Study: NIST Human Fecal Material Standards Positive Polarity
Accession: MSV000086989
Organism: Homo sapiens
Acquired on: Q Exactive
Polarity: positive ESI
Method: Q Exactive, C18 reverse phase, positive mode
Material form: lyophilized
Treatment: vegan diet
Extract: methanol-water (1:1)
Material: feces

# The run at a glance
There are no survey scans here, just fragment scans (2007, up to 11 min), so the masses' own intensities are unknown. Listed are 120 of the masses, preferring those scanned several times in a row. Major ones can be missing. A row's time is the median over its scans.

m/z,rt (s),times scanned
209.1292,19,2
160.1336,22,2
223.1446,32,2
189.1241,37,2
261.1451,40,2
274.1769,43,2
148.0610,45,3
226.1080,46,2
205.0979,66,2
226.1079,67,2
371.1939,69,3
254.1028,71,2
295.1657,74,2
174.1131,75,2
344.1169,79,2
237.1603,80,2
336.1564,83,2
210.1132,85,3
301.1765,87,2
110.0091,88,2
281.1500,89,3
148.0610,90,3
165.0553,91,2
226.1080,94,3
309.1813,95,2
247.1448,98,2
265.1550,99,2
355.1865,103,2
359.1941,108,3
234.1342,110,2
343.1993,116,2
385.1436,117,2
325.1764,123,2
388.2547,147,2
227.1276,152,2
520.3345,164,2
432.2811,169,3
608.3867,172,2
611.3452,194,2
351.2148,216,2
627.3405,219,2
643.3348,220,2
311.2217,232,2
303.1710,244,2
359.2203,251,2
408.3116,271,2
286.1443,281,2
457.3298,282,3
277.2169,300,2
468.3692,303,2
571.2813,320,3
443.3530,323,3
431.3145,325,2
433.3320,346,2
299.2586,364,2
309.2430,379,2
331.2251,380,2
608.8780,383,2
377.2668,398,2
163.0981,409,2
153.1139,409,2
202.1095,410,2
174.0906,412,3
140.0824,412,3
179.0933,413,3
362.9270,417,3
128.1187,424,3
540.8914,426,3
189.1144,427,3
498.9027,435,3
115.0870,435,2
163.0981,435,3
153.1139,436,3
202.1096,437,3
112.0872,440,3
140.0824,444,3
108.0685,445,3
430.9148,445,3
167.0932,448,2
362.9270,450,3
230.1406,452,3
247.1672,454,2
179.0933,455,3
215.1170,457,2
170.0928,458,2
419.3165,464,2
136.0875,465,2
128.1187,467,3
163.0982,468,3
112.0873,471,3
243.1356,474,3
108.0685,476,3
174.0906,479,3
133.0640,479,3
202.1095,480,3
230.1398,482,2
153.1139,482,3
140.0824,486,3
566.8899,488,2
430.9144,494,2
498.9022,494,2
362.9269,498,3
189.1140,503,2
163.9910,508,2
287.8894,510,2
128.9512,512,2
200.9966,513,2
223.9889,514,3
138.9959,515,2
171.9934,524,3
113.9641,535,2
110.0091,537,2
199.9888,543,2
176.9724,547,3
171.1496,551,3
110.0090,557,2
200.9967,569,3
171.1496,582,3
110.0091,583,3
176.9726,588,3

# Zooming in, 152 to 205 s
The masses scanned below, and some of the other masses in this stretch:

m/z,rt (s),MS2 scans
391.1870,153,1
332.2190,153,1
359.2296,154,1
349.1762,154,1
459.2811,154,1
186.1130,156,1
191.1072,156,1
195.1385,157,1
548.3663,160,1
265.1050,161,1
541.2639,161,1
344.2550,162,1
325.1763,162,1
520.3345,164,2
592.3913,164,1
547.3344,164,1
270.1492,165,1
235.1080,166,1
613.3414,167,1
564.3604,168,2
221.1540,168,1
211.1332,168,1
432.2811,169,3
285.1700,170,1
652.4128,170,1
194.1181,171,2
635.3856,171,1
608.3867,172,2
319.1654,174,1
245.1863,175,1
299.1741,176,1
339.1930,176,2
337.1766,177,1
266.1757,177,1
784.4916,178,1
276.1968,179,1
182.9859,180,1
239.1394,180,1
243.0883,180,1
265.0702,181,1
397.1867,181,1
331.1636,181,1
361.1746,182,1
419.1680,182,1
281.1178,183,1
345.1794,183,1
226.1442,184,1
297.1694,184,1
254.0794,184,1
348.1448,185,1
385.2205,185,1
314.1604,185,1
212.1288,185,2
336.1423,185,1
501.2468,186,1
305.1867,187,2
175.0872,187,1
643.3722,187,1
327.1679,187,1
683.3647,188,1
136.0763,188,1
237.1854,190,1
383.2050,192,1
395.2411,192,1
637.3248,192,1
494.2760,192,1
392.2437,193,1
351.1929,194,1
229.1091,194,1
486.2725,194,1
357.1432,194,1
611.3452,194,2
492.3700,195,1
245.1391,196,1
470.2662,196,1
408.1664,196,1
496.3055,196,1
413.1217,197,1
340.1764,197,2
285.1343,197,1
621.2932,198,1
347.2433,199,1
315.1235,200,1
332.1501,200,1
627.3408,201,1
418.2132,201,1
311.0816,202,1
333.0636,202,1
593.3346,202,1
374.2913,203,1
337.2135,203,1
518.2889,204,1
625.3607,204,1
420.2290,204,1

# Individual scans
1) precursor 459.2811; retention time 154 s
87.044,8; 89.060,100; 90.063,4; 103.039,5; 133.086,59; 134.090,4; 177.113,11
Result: Formula C20H42O11, ion [M+H]+. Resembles decaethylene glycol (O(CCOCCOCCOCCO)CCOCCOCCOCCOCCOCCO) but not peak for peak; possibly an isomer. (Organic oxygen compounds > Organooxygen compounds).
Peaks:
- 87.044 C4H7O2+
- 89.060 C4H9O2+
- 133.086 C6H13O3+
- 177.113 C8H17O4+

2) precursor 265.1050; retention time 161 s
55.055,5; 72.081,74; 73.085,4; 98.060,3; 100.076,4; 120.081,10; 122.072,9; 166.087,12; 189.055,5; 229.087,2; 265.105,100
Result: Ion C10H13N6O3+; neutral C10H12N6O3, RDBE 8; structure open.
Peaks:
- 55.055 C4H7+
- 72.081 C4H10N+
- 98.060 C5H8NO+
- 100.076 C5H10NO+
- 122.072 C6H8N3+
- 265.105 precursor

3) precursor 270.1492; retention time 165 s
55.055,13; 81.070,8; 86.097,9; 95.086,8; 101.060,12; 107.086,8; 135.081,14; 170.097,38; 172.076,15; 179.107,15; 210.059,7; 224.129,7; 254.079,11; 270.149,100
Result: The ion is C17H20NO2+. Estimated probability 0.99.
Peaks:
- 55.055 C4H7+
- 81.070 C6H9+
- 86.097 C5H12N+
- 95.086 C7H11+
- 101.060 C5H9O2+
- 107.086 C8H11+
- 135.081 C9H11O+
- 170.097 C12H12N+
- 172.076 C11H10NO+ loss of C6H10O
- 179.107 C11H15O2+ loss of C6H5N
- 270.149 precursor

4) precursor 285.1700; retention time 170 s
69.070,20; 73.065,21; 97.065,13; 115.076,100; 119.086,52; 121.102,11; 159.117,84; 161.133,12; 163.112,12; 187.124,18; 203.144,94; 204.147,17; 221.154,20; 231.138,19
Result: The ion is C15H25O5+. Estimated probability 0.99.
Peaks:
- 69.070 C5H9+
- 73.065 C4H9O+
- 97.065 C6H9O+
- 115.076 C6H11O2+
- 119.086 C9H11+
- 121.102 C9H13+
- 159.117 C12H15+
- 161.133 C12H17+
- 163.112 C11H15O+
- 203.144 C14H19O+
- 221.154 C14H21O2+ loss of CH2O2 + H2O
- 231.138 C15H19O2+ loss of 3 H2O

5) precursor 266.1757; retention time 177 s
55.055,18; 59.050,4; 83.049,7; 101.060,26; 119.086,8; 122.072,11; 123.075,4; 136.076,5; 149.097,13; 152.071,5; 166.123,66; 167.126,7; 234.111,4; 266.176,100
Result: The ion is C15H24NO3+. Estimated probability 0.98.
Peaks:
- 55.055 C4H7+
- 59.050 C3H7O+
- 83.049 C5H7O+
- 101.060 C5H9O2+
- 119.086 C9H11+
- 136.076 C8H10NO+
- 149.097 C10H13O+
- 152.071 C8H10NO2+
- 166.123 C10H16NO+
- 266.176 precursor

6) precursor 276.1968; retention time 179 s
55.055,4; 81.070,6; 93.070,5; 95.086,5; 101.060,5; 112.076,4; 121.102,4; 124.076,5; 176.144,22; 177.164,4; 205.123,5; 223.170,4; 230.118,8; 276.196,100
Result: The ion is C17H26NO2+. Estimated probability 0.96.
Peaks:
- 55.055 C4H7+
- 81.070 C6H9+
- 93.070 C7H9+
- 95.086 C7H11+
- 101.060 C5H9O2+
- 112.076 C6H10NO+
- 121.102 C9H13+
- 124.076 C7H10NO+
- 176.144 C12H18N+
- 177.164 C13H21+ loss of C4H5NO2
- 205.123 C13H17O2+ loss of C4H9N
- 223.170 C14H23O2+ loss of C3H3N
- 276.196 precursor

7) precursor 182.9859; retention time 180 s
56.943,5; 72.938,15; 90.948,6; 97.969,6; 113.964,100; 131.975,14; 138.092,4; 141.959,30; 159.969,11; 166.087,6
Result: Reads as inorganic or metal-containing ion. Estimated probability 0.80.

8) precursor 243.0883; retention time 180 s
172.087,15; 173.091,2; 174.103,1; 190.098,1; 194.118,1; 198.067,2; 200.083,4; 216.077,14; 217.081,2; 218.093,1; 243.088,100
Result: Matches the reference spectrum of lumichrome. Formula C12H10N4O2, ion [M+H]+, structure Cc1cc2nc3[nH]c(=O)[nH]c(=O)c3nc2cc1C. Belongs to Pteridines and derivatives.
Peaks:
- 172.087 C10H10N3+ loss of C2HNO2
- 198.067 C11H8N3O+ loss of CH3NO
- 200.083 C11H10N3O+ loss of HNCO
- 216.077 C11H10N3O2+ loss of HCN
- 243.088 precursor

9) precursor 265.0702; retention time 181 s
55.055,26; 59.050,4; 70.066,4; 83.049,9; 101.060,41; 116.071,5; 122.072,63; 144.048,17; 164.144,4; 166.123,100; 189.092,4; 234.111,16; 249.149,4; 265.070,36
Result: Comes out with scan 8, and the two masses fit one molecule, C12H10N4O2, as [M+H]+ there and [M+Na]+ here. The ion is then C12H10N4NaO2+.

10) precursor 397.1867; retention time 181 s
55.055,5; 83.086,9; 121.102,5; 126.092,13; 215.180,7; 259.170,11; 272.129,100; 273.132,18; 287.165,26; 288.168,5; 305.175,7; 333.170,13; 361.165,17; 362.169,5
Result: The ion is C20H29O8+. This scan alone may not settle the call. Some main peaks are unassigned, so the spectrum may be mixed.

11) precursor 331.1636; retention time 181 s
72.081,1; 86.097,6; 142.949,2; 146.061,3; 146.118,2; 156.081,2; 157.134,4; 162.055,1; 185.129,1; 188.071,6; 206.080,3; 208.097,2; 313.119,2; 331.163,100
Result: Tentative composition C16H24N2NaO4+. This scan alone may not settle the call. Estimated probability 0.75.
Peaks:
- 72.081 C4H10N+
- 86.097 C5H12N+
- 146.061 C9H8NO+
- 146.118 C7H16NO2+
- 156.081 C11H10N+
- 157.134 C8H17N2O+
- 162.055 C9H8NO2+
- 185.129 C9H17N2O2+
- 188.071 C11H10NO2+
- 206.080 C9H13NNaO3+
- 208.097 C11H14NO3+
- 331.163 precursor

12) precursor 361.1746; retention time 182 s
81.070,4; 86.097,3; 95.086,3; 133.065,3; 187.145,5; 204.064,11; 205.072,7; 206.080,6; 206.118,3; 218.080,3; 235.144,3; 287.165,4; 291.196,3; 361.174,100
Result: Tentative composition C17H26N2NaO5+. Another ion of the same compound would help confirm this. Estimated probability 0.71.
Peaks:
- 81.070 C6H9+
- 86.097 C5H12N+
- 95.086 C7H11+
- 133.065 C9H9O+
- 187.145 C9H19N2O2+
- 204.064 C9H11NNaO3+
- 205.072 C9H12NNaO3+•
- 206.080 C9H13NNaO3+
- 206.118 C12H16NO2+
- 218.080 C10H13NNaO3+
- 235.144 C13H19N2O2+
- 361.174 precursor

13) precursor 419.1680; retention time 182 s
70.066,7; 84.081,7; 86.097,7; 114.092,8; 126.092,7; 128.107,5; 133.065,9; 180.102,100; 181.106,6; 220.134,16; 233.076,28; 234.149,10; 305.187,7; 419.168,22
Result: Tentative composition C20H28NaO8+. Another ion of the same compound would help confirm this. Some main peaks are unassigned, so the spectrum may be mixed.

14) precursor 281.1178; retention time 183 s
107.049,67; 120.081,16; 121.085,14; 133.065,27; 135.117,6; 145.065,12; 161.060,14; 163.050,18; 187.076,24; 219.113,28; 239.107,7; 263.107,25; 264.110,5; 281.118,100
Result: Neutral losses: H2O to 263.107, C2H2O to 239.107. Low-mass fragments fit 120.081 C8H10N+, 107.049 C7H7O+. Often a marker: 120.081 (phenylalanine immonium); isomers are possible.

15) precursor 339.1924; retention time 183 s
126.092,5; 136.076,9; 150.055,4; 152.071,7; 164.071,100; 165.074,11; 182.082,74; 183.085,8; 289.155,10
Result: Tentative composition C17H27N2O5+. Another ion of the same compound would help confirm this. Estimated probability 0.65.
Peaks:
- 126.092 C7H12NO+
- 136.076 C8H10NO+
- 152.071 C8H10NO2+
- 164.071 C9H10NO2+
- 182.082 C9H12NO3+
- 289.155 C16H21N2O3+

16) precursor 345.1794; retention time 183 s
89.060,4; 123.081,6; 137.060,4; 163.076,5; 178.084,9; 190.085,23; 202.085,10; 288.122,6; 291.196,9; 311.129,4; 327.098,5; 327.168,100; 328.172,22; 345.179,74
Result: Neutral losses: H2O to 327.168. Low-mass fragments fit 123.081 C8H11O+. Tentative formulas, best first: C17H26N2NaO4+ 0.24.

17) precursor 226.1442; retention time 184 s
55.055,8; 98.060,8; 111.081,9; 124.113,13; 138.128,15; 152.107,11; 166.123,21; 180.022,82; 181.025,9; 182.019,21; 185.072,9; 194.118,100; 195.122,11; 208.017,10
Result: Likely formula C12H19NO3 ([M+H]+, ion C12H20NO3+). Estimated probability 0.87.
Peaks:
- 55.055 C4H7+
- 98.060 C5H8NO+
- 111.081 C7H11O+
- 124.113 C8H14N+
- 138.128 C9H16N+ loss of C3H4O3
- 152.107 C9H14NO+ loss of C3H6O2
- 166.123 C10H16NO+ loss of C2H4O2
- 194.118 C11H16NO2+ loss of CH4O

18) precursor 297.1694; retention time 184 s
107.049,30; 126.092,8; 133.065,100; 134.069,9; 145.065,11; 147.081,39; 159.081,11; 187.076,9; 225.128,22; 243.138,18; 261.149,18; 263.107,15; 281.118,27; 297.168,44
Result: Neutral losses: 2 H2O to 261.149, 3 H2O to 243.138. Tentative formulas, best first: C16H25O5+ 0.76. If right, neutral C16H24O5, [M+H]+. Under C16H25O5+: assigned ions: 261.149 C16H21O3+, 243.138 C16H19O2+, 225.128 C16H17O+, 159.081 C11H11O+, 147.081 C10H11O+, 145.065 C10H9O+, 133.065 C9H9O+, 107.049 C7H7O+.

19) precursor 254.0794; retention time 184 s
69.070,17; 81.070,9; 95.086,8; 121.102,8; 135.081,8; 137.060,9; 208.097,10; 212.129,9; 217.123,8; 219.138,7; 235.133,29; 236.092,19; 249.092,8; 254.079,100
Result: The ion is C13H13NNaO3+. Another ion of the same compound would help confirm this.

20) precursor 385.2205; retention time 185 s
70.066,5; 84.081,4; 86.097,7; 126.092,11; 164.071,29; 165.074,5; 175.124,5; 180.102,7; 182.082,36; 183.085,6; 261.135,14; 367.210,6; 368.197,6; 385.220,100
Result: Neutral losses: H2O to 367.210. Low-mass fragments fit 126.092 C7H12NO+, 86.097 C5H12N+, 84.081 C5H10N+, 70.066 C4H8N+. Often a marker: 86.097 (leucine or isoleucine immonium); isomers are possible.

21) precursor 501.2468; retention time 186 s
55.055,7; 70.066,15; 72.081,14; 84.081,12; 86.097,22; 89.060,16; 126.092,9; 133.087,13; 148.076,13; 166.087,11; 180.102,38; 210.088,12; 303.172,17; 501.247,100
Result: Low-mass fragments fit 133.087 C6H13O3+, 126.092 C7H12NO+, 89.060 C4H9O2+, 86.097 C5H12N+, 84.081 C5H10N+, 72.081 C4H10N+, 70.066 C4H8N+, 55.055 C4H7+. Often a marker: 133.087 (polyethylene glycol unit), 89.060 (polyethylene glycol unit), 86.097 (leucine or isoleucine immonium); isomers are possible.

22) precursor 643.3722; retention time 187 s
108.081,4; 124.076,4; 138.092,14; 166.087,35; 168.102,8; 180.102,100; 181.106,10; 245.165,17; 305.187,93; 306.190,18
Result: Low-mass fragments fit 166.087 C9H12NO2+, 138.092 C8H12NO+.

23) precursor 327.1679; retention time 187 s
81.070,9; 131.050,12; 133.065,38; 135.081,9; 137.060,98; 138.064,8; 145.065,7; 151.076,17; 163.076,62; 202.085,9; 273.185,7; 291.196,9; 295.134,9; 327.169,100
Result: Tentative composition C17H24N2NaO3+. Another ion of the same compound would help confirm this. Estimated probability 0.61.
Peaks:
- 81.070 C6H9+
- 131.050 C9H7O+
- 133.065 C9H9O+
- 135.081 C9H11O+
- 137.060 C8H9O2+
- 145.065 C10H9O+
- 151.076 C9H11O2+
- 163.076 C10H11O2+
- 202.085 C10H13NNaO2+
- 327.169 precursor

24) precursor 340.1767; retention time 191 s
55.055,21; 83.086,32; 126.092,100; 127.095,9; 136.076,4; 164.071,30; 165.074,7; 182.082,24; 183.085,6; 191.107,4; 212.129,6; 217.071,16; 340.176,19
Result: Tentative composition C17H26NO6+. This scan alone may not settle the call. Estimated probability 0.79.
Peaks:
- 55.055 C4H7+
- 83.086 C6H11+
- 126.092 C7H12NO+
- 164.071 C9H10NO2+
- 182.082 C9H12NO3+
- 212.129 C11H18NO3+
- 217.071 C9H13O6+
- 340.176 precursor

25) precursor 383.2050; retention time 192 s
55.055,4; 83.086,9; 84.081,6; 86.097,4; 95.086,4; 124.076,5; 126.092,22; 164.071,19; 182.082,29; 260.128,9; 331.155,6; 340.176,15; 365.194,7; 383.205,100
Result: Neutral losses: H2O to 365.194. Low-mass fragments fit 126.092 C7H12NO+, 124.076 C7H10NO+, 95.086 C7H11+, 86.097 C5H12N+, 84.081 C5H10N+, 83.086 C6H11+, 55.055 C4H7+. Often a marker: 84.081 (lysine or pipecolate immonium); isomers are possible.

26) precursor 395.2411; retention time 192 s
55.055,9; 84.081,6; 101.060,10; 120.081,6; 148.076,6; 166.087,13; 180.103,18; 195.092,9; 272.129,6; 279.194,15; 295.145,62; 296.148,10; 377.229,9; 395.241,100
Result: Low-mass fragments fit 166.087 C9H12NO2+, 120.081 C8H10N+, 101.060 C5H9O2+, 84.081 C5H10N+, 55.055 C4H7+.

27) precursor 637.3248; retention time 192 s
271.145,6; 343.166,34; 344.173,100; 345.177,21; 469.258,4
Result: Tentative composition C34H45N4O8+. Another ion of the same compound would help confirm this. Estimated probability 0.60.
Peaks:
- 271.145 C16H19N2O2+
- 343.166 C19H23N2O4+
- 344.173 C19H24N2O4+•

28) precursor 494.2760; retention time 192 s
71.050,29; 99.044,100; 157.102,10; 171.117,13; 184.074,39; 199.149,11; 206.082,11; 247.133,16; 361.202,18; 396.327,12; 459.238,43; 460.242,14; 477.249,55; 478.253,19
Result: Neutral losses: NH3 to 477.249, H2O + NH3 to 459.238. Tentative formulas, best first: C26H40NO8+ 0.86. Under C26H40NO8+: fragment formulas: 477.249 C26H37O8+, 459.238 C26H35O7+, 361.202 C21H29O5+, 247.133 C15H19O3+, 206.082 C11H12NO3+, 199.149 C15H19+, 171.117 C13H15+, 157.102 C12H13+, 99.044 C5H7O2+, 71.050 C4H7O+.

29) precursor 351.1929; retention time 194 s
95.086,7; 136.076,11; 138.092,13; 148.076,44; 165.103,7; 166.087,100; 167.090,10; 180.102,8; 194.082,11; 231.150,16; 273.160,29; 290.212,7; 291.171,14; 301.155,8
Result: Tentative composition C18H27N2O5+. Estimated probability 0.64.
Peaks:
- 95.086 C7H11+
- 136.076 C8H10NO+
- 138.092 C8H12NO+
- 148.076 C9H10NO+
- 165.103 C9H13N2O+
- 166.087 C9H12NO2+
- 180.102 C10H14NO2+
- 194.082 C10H12NO3+
- 231.150 C14H19N2O+
- 273.160 C16H21N2O2+ loss of C2H6O3
- 291.171 C16H23N2O3+ loss of C2H4O2
- 301.155 C17H21N2O3+

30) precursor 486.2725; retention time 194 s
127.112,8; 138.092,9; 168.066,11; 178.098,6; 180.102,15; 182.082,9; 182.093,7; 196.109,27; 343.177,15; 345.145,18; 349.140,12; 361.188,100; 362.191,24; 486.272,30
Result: Low-mass fragments fit 168.066 C8H10NO3+, 138.092 C8H12NO+, 127.112 C8H15O+.

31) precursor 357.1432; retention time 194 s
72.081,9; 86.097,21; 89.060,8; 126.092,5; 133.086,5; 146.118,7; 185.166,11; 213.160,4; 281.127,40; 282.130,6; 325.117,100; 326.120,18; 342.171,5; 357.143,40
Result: Likely formula C17H22N2O5 ([M+Na]+, ion C17H22N2NaO5+). This scan alone may not settle the call. Estimated probability 0.75.
Peaks:
- 72.081 C4H10N+
- 86.097 C5H12N+
- 126.092 C7H12NO+
- 146.118 C7H16NO2+
- 281.127 C15H18N2NaO2+ loss of C2H4O3
- 325.117 C16H18N2NaO4+ loss of CH4O
- 357.143 precursor

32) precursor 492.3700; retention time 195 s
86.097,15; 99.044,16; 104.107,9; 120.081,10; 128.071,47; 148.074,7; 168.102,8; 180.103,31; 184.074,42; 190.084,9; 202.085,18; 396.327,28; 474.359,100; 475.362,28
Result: Neutral losses: H2O to 474.359. Low-mass fragments fit 128.071 C6H10NO2+, 120.081 C8H10N+, 104.107 C5H14NO+, 99.044 C5H7O2+, 86.097 C5H12N+.

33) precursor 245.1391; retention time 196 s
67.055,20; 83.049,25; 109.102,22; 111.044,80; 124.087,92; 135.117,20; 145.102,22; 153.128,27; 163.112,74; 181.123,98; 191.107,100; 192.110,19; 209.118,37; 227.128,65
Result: Neutral losses: H2O to 227.128, 2 H2O to 209.118, 3 H2O to 191.107, CH2O2 + H2O to 181.123. Low-mass fragments fit 153.128 C10H17O+, 135.117 C10H15+, 124.087 C6H10N3+, 111.044 C6H7O2+, 109.102 C8H13+, 83.049 C5H7O+, 67.055 C5H7+.

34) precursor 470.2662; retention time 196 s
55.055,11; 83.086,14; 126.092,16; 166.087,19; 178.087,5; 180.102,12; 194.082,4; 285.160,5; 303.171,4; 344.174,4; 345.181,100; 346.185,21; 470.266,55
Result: Tentative composition C26H36N3O5+. Possibly formed in the source. Estimated probability 0.87.
Peaks:
- 55.055 C4H7+
- 83.086 C6H11+
- 126.092 C7H12NO+
- 166.087 C9H12NO2+
- 178.087 C10H12NO2+
- 180.102 C10H14NO2+
- 285.160 C17H21N2O2+
- 345.181 C19H25N2O4+
- 470.266 precursor

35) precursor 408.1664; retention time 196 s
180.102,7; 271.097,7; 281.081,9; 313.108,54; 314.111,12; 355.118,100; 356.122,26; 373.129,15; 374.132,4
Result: [M+NH4]+ of C20H22O8; best candidate, uncertain: COc1cc(CCC(=O)O)cc(-c2cc(CCC(=O)O)cc(OC)c2O)c1O. Estimated probability 0.64. Likely class: Phenylpropanoic acids.
Candidates for C20H22O8 [M+NH4]+, with the chance of each:
- COc1cc(CCC(=O)O)cc(-c2cc(CCC(=O)O)cc(OC)c2O)c1O: 64%
- none of these: 36%
Peaks:
- 180.102 C10H14NO2+
- 271.097 C16H15O4+
- 281.081 C17H13O4+
- 313.108 C18H17O5+
- 355.118 C20H19O6+ loss of 2 H2O + NH3
- 373.129 C20H21O7+ loss of H2O + NH3

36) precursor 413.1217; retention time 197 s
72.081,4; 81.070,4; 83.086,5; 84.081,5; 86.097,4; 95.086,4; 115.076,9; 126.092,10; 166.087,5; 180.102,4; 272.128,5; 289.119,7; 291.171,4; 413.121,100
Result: Comes out with scan 35, and together they fit one molecule, C20H22O8, as [M+NH4]+ there and [M+Na]+ here. Going by this scan only: Low-mass fragments fit 126.092 C7H12NO+, 115.076 C6H11O2+, 95.086 C7H11+, 86.097 C5H12N+, 84.081 C5H10N+, 83.086 C6H11+, 81.070 C6H9+, 72.081 C4H10N+. Often a marker: 86.097 (leucine or isoleucine immonium), 84.081 (lysine or pipecolate immonium); isomers are possible.

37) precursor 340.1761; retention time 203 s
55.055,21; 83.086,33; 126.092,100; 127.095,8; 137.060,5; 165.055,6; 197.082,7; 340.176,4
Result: Tentative composition C17H26NO6+. Estimated probability 0.86.
Peaks:
- 55.055 C4H7+
- 83.086 C6H11+
- 126.092 C7H12NO+
- 137.060 C8H9O2+
- 165.055 C9H9O3+
- 197.082 C10H13O4+
- 340.176 precursor

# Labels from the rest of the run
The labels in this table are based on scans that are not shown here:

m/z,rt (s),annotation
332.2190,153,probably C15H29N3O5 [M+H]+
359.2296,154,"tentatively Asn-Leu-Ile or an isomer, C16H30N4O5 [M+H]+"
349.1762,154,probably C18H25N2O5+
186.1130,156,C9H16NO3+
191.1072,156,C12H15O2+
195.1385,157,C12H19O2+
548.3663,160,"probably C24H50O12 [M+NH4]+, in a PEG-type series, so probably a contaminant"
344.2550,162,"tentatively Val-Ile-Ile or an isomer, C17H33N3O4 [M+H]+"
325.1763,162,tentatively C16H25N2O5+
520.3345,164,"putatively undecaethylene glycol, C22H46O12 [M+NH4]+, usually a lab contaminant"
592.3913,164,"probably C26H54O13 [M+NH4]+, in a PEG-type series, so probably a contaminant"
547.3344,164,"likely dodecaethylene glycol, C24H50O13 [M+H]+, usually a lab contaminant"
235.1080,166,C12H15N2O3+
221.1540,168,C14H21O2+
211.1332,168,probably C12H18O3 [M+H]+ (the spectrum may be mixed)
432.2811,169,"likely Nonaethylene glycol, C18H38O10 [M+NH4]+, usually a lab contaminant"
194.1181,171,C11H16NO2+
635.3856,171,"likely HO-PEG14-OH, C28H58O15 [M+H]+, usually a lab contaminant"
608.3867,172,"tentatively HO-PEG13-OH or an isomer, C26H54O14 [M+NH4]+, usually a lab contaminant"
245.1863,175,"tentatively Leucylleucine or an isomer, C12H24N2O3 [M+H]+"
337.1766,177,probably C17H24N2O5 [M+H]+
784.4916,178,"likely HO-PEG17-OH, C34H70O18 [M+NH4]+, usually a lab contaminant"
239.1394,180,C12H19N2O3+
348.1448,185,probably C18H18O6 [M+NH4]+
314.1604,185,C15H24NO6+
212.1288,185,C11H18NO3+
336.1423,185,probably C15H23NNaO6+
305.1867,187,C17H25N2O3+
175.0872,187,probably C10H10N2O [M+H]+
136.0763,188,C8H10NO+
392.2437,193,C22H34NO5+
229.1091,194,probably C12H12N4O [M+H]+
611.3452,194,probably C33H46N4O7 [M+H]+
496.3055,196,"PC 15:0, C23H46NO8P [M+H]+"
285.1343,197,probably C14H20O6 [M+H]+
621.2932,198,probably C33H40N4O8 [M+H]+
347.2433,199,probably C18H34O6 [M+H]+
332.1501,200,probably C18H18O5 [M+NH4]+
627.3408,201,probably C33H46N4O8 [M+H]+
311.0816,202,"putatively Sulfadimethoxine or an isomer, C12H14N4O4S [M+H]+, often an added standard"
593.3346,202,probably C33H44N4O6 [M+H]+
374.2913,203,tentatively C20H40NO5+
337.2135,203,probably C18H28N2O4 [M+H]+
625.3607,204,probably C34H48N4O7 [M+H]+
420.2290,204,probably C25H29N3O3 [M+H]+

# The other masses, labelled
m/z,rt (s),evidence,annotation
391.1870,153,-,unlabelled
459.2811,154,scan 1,"tentatively decaethylene glycol or an isomer, C20H42O11 [M+H]+, usually a lab contaminant"
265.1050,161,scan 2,C10H13N6O3+
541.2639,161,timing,"probably [M+K]+ of the molecule that gives 520.3345 (putatively undecaethylene glycol), usually a lab contaminant"
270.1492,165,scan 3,C17H20NO2+
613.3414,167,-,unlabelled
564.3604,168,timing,"probably [M+NH4]+ of the molecule that gives 547.3344 (likely dodecaethylene glycol), usually a lab contaminant"
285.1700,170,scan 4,C15H25O5+
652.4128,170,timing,"probably [M+NH4]+ of the molecule that gives 635.3856 (likely HO-PEG14-OH), usually a lab contaminant"
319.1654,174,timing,probably [M+H-H2O]+ of the molecule that gives 337.1766 (C17H24N2O5)
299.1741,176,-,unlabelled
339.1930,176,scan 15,tentatively C17H27N2O5+
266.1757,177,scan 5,C15H24NO3+
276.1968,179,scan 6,C17H26NO2+
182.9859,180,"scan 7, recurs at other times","probably an inorganic or metal-containing ion (perhaps background, or a peak's tail)"
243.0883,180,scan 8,"putatively lumichrome, C12H10N4O2 [M+H]+"
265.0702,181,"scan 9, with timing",probably [M+Na]+ of the molecule that gives 243.0883 (putatively lumichrome)
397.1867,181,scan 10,probably C20H29O8+ (the spectrum may be mixed)
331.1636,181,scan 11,tentatively C16H24N2NaO4+
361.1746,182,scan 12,tentatively C17H26N2NaO5+
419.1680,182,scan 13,tentatively C20H28NaO8+ (the spectrum may be mixed)
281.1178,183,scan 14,unlabelled
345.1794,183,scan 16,unlabelled
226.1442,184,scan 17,probably C12H19NO3 [M+H]+
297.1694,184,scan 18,unlabelled
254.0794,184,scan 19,probably C13H13NNaO3+
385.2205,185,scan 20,unlabelled
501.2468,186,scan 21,unlabelled
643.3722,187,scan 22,unlabelled
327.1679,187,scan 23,tentatively C17H24N2NaO3+
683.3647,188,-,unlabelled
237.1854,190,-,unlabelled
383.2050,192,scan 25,unlabelled
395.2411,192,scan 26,unlabelled
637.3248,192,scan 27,tentatively C34H45N4O8+
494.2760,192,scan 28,unlabelled
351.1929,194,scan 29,tentatively C18H27N2O5+
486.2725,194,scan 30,unlabelled
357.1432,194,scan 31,probably C17H22N2O5 [M+Na]+
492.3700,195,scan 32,unlabelled
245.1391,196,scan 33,unlabelled
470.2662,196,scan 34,tentatively C26H36N3O5+
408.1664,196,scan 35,"tentatively COc1cc(CCC(=O)O)cc(-c2cc(CCC(=O)O)cc(OC)c2O)c1O, C20H22O8 [M+NH4]+"
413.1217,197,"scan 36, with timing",probably [M+Na]+ of the molecule that gives 408.1664 (C20H22O8)
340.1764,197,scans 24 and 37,tentatively C17H26NO6+
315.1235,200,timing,probably [M+H]+ of the molecule that gives 332.1501 (C18H18O5)
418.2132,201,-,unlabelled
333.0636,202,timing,"probably [M+Na]+ of the molecule that gives 311.0816 (putatively Sulfadimethoxine or an isomer), often an added standard"
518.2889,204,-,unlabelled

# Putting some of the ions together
- At 164 s, 2 masses probably come from one molecule, putatively undecaethylene glycol (C22H46O12), usually a lab contaminant: 520.3345 [M+NH4]+ and 541.2639 [M+K]+.
- At 164 s, 2 masses probably come from one molecule, likely dodecaethylene glycol (C24H50O13), usually a lab contaminant: 547.3344 [M+H]+ and 564.3604 [M+NH4]+.
- At 171 s, 2 masses probably come from one molecule, likely HO-PEG14-OH (C28H58O15), usually a lab contaminant: 635.3856 [M+H]+ and 652.4128 [M+NH4]+.
- At 177 s, 2 masses probably come from one molecule, C17H24N2O5: 337.1766 [M+H]+ and 319.1654 [M+H-H2O]+.
- At 180 s, 2 masses probably come from one molecule, putatively lumichrome (C12H10N4O2): 243.0883 [M+H]+ and 265.0702 [M+Na]+.
- At 196 s, 2 masses probably come from one molecule, tentatively COc1cc(CCC(=O)O)cc(-c2cc(CCC(=O)O)cc(OC)c2O)c1O (C20H22O8): 408.1664 [M+NH4]+ and 413.1217 [M+Na]+.
- At 200 s, 2 masses probably come from one molecule, C18H18O5: 332.1501 [M+NH4]+ and 315.1235 [M+H]+.
- At 202 s, 2 masses probably come from one molecule, putatively Sulfadimethoxine or an isomer (C12H14N4O4S), often an added standard: 311.0816 [M+H]+ and 333.0636 [M+Na]+.